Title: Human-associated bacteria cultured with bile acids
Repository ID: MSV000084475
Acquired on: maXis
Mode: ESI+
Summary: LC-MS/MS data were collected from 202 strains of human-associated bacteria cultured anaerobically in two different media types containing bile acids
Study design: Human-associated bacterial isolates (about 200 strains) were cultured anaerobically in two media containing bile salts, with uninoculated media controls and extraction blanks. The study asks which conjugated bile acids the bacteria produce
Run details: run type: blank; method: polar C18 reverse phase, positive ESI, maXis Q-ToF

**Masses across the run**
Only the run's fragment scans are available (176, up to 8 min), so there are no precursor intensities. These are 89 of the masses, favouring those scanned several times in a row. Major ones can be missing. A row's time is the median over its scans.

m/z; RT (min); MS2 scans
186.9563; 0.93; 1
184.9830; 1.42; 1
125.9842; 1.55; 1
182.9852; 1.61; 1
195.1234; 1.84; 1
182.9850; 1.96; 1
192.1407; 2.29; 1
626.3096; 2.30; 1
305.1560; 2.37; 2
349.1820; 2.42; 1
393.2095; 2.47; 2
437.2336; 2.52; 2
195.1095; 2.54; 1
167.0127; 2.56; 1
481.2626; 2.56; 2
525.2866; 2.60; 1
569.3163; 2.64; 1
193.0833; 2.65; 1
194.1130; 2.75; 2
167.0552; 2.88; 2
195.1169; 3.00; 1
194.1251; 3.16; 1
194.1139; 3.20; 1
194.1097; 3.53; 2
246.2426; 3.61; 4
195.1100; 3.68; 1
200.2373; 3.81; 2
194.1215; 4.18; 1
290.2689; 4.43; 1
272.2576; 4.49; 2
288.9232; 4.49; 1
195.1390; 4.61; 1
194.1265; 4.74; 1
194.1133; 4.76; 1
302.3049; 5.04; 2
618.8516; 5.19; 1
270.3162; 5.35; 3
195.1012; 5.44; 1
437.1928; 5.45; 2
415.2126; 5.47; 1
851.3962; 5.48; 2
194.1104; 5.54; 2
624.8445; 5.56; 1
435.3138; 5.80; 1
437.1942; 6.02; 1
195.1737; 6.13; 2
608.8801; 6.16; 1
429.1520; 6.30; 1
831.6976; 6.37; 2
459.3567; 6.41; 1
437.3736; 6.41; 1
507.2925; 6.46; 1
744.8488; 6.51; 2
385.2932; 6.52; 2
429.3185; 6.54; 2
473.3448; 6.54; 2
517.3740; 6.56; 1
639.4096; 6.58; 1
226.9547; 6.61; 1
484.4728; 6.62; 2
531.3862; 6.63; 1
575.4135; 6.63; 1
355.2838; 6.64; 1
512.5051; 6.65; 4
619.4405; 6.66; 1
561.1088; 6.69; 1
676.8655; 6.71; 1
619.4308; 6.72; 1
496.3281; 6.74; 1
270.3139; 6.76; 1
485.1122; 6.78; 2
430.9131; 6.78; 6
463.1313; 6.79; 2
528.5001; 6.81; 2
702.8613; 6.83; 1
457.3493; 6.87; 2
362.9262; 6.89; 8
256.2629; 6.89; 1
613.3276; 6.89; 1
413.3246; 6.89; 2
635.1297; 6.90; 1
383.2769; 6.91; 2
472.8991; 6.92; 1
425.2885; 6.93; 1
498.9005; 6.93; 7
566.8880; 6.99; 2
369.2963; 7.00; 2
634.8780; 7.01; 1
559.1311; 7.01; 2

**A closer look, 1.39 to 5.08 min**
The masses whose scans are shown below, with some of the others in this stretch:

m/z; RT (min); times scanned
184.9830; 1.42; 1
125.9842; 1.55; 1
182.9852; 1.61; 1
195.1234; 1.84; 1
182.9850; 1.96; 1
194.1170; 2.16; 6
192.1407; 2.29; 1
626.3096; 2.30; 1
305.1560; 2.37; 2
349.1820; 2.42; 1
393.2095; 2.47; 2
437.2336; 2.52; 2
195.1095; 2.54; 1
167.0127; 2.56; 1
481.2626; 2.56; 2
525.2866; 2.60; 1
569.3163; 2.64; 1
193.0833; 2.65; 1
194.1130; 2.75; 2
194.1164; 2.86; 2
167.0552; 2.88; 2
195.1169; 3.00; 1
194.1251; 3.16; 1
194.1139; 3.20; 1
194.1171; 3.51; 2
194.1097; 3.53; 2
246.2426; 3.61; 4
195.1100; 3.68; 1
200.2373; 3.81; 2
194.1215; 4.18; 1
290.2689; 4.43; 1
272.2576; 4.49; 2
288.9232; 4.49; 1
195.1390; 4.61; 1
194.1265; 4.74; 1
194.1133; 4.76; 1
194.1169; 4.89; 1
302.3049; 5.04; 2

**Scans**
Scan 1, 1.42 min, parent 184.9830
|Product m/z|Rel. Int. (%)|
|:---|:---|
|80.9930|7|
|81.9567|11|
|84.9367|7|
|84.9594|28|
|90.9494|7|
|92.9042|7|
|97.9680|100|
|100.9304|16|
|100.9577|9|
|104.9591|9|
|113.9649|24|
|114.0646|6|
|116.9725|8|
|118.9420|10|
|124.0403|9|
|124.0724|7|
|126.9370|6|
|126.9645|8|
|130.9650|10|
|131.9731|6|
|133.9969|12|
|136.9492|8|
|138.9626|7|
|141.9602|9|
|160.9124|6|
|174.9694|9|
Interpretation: Likely inorganic or metal-containing ion.

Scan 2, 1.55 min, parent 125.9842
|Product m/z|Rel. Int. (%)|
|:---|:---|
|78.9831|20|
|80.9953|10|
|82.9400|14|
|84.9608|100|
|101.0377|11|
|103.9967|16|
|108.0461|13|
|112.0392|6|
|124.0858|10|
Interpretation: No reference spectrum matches. Formula: undetermined.

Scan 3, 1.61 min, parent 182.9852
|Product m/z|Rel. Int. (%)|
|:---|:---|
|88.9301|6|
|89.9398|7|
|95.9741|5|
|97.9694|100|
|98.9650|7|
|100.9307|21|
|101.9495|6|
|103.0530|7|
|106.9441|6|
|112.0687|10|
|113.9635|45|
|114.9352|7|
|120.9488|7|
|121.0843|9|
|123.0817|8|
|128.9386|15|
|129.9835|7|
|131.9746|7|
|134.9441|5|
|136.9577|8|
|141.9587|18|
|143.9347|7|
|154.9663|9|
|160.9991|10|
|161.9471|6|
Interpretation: Likely inorganic or metal-containing ion.

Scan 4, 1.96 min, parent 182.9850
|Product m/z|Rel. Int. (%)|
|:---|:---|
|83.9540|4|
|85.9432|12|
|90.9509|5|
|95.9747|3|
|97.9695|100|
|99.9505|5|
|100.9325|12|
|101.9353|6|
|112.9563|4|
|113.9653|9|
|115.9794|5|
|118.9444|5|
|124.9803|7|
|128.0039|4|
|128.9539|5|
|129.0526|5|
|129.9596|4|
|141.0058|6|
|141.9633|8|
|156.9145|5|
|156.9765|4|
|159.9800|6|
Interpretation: Likely inorganic or metal-containing ion.

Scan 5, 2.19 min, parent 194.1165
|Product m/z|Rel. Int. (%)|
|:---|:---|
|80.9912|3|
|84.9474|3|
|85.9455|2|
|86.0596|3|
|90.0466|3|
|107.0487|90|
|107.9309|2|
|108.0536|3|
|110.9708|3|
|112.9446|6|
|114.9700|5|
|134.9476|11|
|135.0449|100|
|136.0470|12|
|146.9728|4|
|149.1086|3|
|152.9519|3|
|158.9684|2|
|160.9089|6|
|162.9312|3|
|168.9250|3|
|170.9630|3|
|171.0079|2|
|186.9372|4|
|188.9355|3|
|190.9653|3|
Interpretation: Ion formula C11H16NO2+; adduct and structure open. This scan alone may not settle the call.
Peak formulas, by exact mass: 107.0487 C7H7O+ loss of C4H9NO; 135.0449 C8H7O2+ loss of C3H9N

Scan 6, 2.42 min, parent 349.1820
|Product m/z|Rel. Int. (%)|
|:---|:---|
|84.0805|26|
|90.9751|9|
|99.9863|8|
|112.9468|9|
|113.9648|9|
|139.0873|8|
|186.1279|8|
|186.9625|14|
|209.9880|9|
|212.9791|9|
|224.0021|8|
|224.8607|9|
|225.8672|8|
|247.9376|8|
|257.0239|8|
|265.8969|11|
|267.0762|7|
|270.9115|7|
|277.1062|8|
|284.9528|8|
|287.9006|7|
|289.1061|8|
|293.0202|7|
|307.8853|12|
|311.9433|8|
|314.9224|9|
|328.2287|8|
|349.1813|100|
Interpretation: Tentative composition C18H23F2N4O+. This scan alone may not settle the call.

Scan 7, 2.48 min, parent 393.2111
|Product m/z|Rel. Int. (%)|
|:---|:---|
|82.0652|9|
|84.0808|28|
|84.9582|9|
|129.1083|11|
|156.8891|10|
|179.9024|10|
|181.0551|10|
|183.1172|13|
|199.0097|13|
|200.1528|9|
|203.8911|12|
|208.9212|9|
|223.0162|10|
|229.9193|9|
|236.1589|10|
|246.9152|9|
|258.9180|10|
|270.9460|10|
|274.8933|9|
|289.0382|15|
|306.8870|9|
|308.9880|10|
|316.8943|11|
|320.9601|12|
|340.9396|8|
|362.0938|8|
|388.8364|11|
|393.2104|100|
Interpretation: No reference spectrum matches. Formula: undetermined. Small ions: 84.0808 C5H10N+, 82.0652 C5H8N+.

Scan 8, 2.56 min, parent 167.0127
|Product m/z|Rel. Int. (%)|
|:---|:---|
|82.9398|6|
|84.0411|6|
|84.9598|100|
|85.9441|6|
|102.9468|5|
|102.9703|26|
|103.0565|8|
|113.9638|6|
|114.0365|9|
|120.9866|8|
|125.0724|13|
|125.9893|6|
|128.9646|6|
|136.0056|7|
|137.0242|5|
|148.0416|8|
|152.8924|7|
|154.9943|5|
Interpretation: Likely inorganic or metal-containing ion. This scan alone may not settle the call.

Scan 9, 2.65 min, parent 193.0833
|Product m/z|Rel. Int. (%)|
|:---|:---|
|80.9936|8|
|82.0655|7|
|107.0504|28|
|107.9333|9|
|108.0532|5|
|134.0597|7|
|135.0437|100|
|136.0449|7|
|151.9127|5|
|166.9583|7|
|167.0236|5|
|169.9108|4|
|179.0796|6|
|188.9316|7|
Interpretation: Tentative composition C9H14NaO3+. This scan alone may not settle the call.

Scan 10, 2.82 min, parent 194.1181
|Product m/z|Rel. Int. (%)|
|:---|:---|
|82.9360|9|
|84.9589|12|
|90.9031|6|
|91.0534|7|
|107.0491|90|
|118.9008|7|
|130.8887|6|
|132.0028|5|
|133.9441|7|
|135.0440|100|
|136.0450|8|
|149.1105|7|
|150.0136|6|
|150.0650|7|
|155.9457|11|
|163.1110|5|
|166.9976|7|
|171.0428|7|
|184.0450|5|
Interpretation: Ion formula C11H16NO2+; adduct and structure open. This scan alone may not settle the call.
Chance of each structure: (4-carboxyphenyl)methyl-trimethylazanium, C[N+](C)(C)Cc1ccc(C(=O)O)cc1 as [M]+ (0.13); 2-phenyl-2-(trimethylazaniumyl)acetate, C[N+](C)(C)C(C(=O)[O-])c1ccccc1 as [M+H]+ (0.03); C[N+](C)(C)CC(=O)c1ccc(O)cc1 as [M]+ (in silico) (0.03); not listed (0.81)
Peak formulas, by exact mass: 91.0534 C7H7+; 107.0491 C7H7O+ loss of C4H9NO; 135.0440 C8H7O2+ loss of C3H9N

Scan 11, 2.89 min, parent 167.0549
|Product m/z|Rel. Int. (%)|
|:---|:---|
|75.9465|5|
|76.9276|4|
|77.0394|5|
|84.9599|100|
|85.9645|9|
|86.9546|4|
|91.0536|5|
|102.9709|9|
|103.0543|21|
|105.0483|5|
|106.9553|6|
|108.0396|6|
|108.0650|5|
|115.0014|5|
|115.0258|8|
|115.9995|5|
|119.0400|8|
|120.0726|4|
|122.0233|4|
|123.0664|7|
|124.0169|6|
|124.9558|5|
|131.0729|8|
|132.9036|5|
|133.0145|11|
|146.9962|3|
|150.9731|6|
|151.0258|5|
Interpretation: Tentative composition C5H11O6+. This scan alone may not settle the call. Some main peaks are unassigned, so the spectrum may be mixed.

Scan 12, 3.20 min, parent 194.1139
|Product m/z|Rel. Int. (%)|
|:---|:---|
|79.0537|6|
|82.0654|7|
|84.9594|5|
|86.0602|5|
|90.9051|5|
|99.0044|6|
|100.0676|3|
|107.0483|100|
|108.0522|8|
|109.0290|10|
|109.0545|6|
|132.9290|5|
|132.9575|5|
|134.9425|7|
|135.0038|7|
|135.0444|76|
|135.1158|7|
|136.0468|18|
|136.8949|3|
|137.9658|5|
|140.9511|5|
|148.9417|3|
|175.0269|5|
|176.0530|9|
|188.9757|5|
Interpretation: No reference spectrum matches. Formula: undetermined. Small ions: 82.0654 C5H8N+.

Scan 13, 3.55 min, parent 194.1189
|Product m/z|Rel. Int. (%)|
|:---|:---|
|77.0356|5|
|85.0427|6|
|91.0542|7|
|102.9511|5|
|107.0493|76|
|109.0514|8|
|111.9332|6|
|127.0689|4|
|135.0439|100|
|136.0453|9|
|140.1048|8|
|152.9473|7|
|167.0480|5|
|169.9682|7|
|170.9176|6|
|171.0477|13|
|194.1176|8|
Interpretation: Ion formula C11H16NO2+; adduct and structure open. This scan alone may not settle the call.
Peak formulas, by exact mass: 91.0542 C7H7+; 107.0493 C7H7O+ loss of C4H9NO; 135.0439 C8H7O2+ loss of C3H9N; 194.1176 precursor

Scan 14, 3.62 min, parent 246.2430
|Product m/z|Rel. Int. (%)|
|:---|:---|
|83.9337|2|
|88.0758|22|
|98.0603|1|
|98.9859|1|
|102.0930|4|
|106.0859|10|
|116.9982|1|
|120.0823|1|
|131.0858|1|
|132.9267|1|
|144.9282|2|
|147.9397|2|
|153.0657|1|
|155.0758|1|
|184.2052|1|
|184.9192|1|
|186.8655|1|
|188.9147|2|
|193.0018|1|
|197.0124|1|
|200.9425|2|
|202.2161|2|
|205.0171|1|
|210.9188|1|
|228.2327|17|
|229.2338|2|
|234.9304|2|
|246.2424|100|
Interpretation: Ion formula C14H32NO2+; adduct and structure open. This scan alone may not settle the call.
Peak formulas, by exact mass: 88.0758 C4H10NO+; 106.0859 C4H12NO2+; 184.2052 C12H26N+ loss of C2H6O2; 202.2161 C12H28NO+ loss of C2H4O; 228.2327 C14H30NO+ loss of H2O; 246.2424 precursor

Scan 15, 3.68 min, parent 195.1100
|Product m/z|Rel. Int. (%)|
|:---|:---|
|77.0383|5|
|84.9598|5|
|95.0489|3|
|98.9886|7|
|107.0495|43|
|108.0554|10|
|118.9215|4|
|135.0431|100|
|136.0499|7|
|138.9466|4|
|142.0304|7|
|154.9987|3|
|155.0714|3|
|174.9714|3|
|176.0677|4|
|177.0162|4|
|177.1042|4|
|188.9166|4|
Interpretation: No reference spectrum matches. Formula: undetermined.

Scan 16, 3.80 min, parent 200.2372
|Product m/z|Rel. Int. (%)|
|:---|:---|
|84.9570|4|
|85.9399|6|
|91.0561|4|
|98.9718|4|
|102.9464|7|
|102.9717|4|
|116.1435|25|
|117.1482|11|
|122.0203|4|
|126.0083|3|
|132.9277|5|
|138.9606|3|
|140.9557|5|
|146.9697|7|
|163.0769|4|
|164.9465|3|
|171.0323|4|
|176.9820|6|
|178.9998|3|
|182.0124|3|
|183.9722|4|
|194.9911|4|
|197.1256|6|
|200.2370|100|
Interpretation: Tentative composition C13H30N+.

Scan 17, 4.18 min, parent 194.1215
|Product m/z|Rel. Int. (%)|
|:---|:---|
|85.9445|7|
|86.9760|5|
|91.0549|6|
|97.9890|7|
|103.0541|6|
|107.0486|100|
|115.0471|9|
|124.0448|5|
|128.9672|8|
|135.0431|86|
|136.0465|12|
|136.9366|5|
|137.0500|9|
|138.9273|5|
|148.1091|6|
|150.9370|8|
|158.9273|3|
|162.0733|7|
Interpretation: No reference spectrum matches. Formula: undetermined.

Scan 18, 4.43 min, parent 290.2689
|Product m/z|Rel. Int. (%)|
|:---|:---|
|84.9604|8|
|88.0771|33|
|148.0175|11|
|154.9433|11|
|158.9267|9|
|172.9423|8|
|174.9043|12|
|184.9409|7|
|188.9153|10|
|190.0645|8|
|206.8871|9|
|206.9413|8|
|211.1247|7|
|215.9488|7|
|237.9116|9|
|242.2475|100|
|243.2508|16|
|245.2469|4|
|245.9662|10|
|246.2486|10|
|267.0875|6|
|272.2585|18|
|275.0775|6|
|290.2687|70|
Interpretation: Tentative composition C16H36NO3+.
Peak formulas, by exact mass: 242.2475 C15H32NO+ loss of CH4O2; 245.2469 C15H33O2+ loss of CH3NO; 272.2585 C16H34NO2+ loss of H2O; 290.2687 precursor

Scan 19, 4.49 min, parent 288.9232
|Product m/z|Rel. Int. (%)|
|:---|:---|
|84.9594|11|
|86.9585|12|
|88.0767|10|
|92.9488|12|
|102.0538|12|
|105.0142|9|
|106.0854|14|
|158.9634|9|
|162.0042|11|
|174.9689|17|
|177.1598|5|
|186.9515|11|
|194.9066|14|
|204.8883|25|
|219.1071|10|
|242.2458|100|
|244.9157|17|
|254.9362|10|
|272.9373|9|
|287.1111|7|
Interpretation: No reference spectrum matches. Formula: undetermined. Losses from the precursor: H2S to 254.9362.

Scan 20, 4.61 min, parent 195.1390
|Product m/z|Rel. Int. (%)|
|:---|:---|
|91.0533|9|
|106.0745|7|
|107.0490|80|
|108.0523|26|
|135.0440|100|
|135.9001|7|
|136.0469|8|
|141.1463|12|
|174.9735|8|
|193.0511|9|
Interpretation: Tentative composition C12H19O2+. This scan alone may not settle the call. Some main peaks are unassigned, so the spectrum may be mixed.

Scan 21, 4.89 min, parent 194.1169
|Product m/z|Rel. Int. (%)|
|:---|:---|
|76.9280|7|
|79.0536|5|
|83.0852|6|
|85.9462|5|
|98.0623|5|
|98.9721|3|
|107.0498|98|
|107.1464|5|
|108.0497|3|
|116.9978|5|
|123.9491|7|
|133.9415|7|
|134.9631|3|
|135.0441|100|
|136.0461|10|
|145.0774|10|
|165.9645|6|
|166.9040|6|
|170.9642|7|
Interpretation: Ion formula C11H16NO2+; adduct and structure open. This scan alone may not settle the call.
Peak formulas, by exact mass: 79.0536 C6H7+; 83.0852 C6H11+; 107.0498 C7H7O+ loss of C4H9NO; 135.0441 C8H7O2+ loss of C3H9N

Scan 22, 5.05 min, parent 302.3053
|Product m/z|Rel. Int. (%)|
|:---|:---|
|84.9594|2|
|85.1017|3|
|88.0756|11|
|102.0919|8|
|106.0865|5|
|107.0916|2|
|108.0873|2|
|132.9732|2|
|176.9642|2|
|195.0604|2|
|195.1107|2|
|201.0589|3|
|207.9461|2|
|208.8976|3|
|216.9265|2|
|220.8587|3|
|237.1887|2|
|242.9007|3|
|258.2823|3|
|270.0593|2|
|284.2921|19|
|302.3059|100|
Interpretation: Ion C18H40NO2+, likely [M+H]+ of C18H39NO2; structure open.

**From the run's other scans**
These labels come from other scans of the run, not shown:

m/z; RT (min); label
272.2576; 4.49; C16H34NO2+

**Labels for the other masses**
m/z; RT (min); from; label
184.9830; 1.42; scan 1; probably an inorganic or metal-containing ion
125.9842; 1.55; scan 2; not assigned
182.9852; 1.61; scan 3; probably an inorganic or metal-containing ion
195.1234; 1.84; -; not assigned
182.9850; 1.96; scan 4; probably an inorganic or metal-containing ion
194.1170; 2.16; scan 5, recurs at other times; probably C11H16NO2+ (perhaps background, or a peak's tail)
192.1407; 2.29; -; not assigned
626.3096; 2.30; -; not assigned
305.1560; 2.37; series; likely a PEG-type polymer or detergent, in a series with steps of C2H4O
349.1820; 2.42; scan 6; tentatively C18H23F2N4O+
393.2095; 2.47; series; likely a PEG-type polymer or detergent, in a series with steps of C2H4O
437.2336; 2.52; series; likely a PEG-type polymer or detergent, in a series with steps of C2H4O
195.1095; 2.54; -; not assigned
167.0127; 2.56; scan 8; probably an inorganic or metal-containing ion
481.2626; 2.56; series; likely a PEG-type polymer or detergent, in a series with steps of C2H4O
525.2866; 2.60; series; likely a PEG-type polymer or detergent, in a series with steps of C2H4O
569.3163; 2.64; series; likely a PEG-type polymer or detergent, in a series with steps of C2H4O
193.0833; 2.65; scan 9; tentatively C9H14NaO3+
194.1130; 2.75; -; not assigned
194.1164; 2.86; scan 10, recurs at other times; probably C11H16NO2+ (perhaps background, or a peak's tail)
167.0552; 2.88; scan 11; tentatively C5H11O6+ (the spectrum may be mixed)
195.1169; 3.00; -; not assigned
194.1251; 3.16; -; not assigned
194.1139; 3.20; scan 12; not assigned
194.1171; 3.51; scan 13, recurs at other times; probably C11H16NO2+ (perhaps background, or a peak's tail)
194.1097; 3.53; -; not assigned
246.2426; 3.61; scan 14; probably C14H32NO2+
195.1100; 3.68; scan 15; not assigned
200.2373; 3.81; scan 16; tentatively C13H30N+
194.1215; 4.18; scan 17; not assigned
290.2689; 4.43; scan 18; tentatively C16H36NO3+
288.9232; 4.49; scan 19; not assigned
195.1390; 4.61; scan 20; tentatively C12H19O2+ (the spectrum may be mixed)
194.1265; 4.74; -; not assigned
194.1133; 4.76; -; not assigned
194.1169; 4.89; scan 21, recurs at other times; probably C11H16NO2+ (perhaps background, or a peak's tail)
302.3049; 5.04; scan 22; probably C18H39NO2 [M+H]+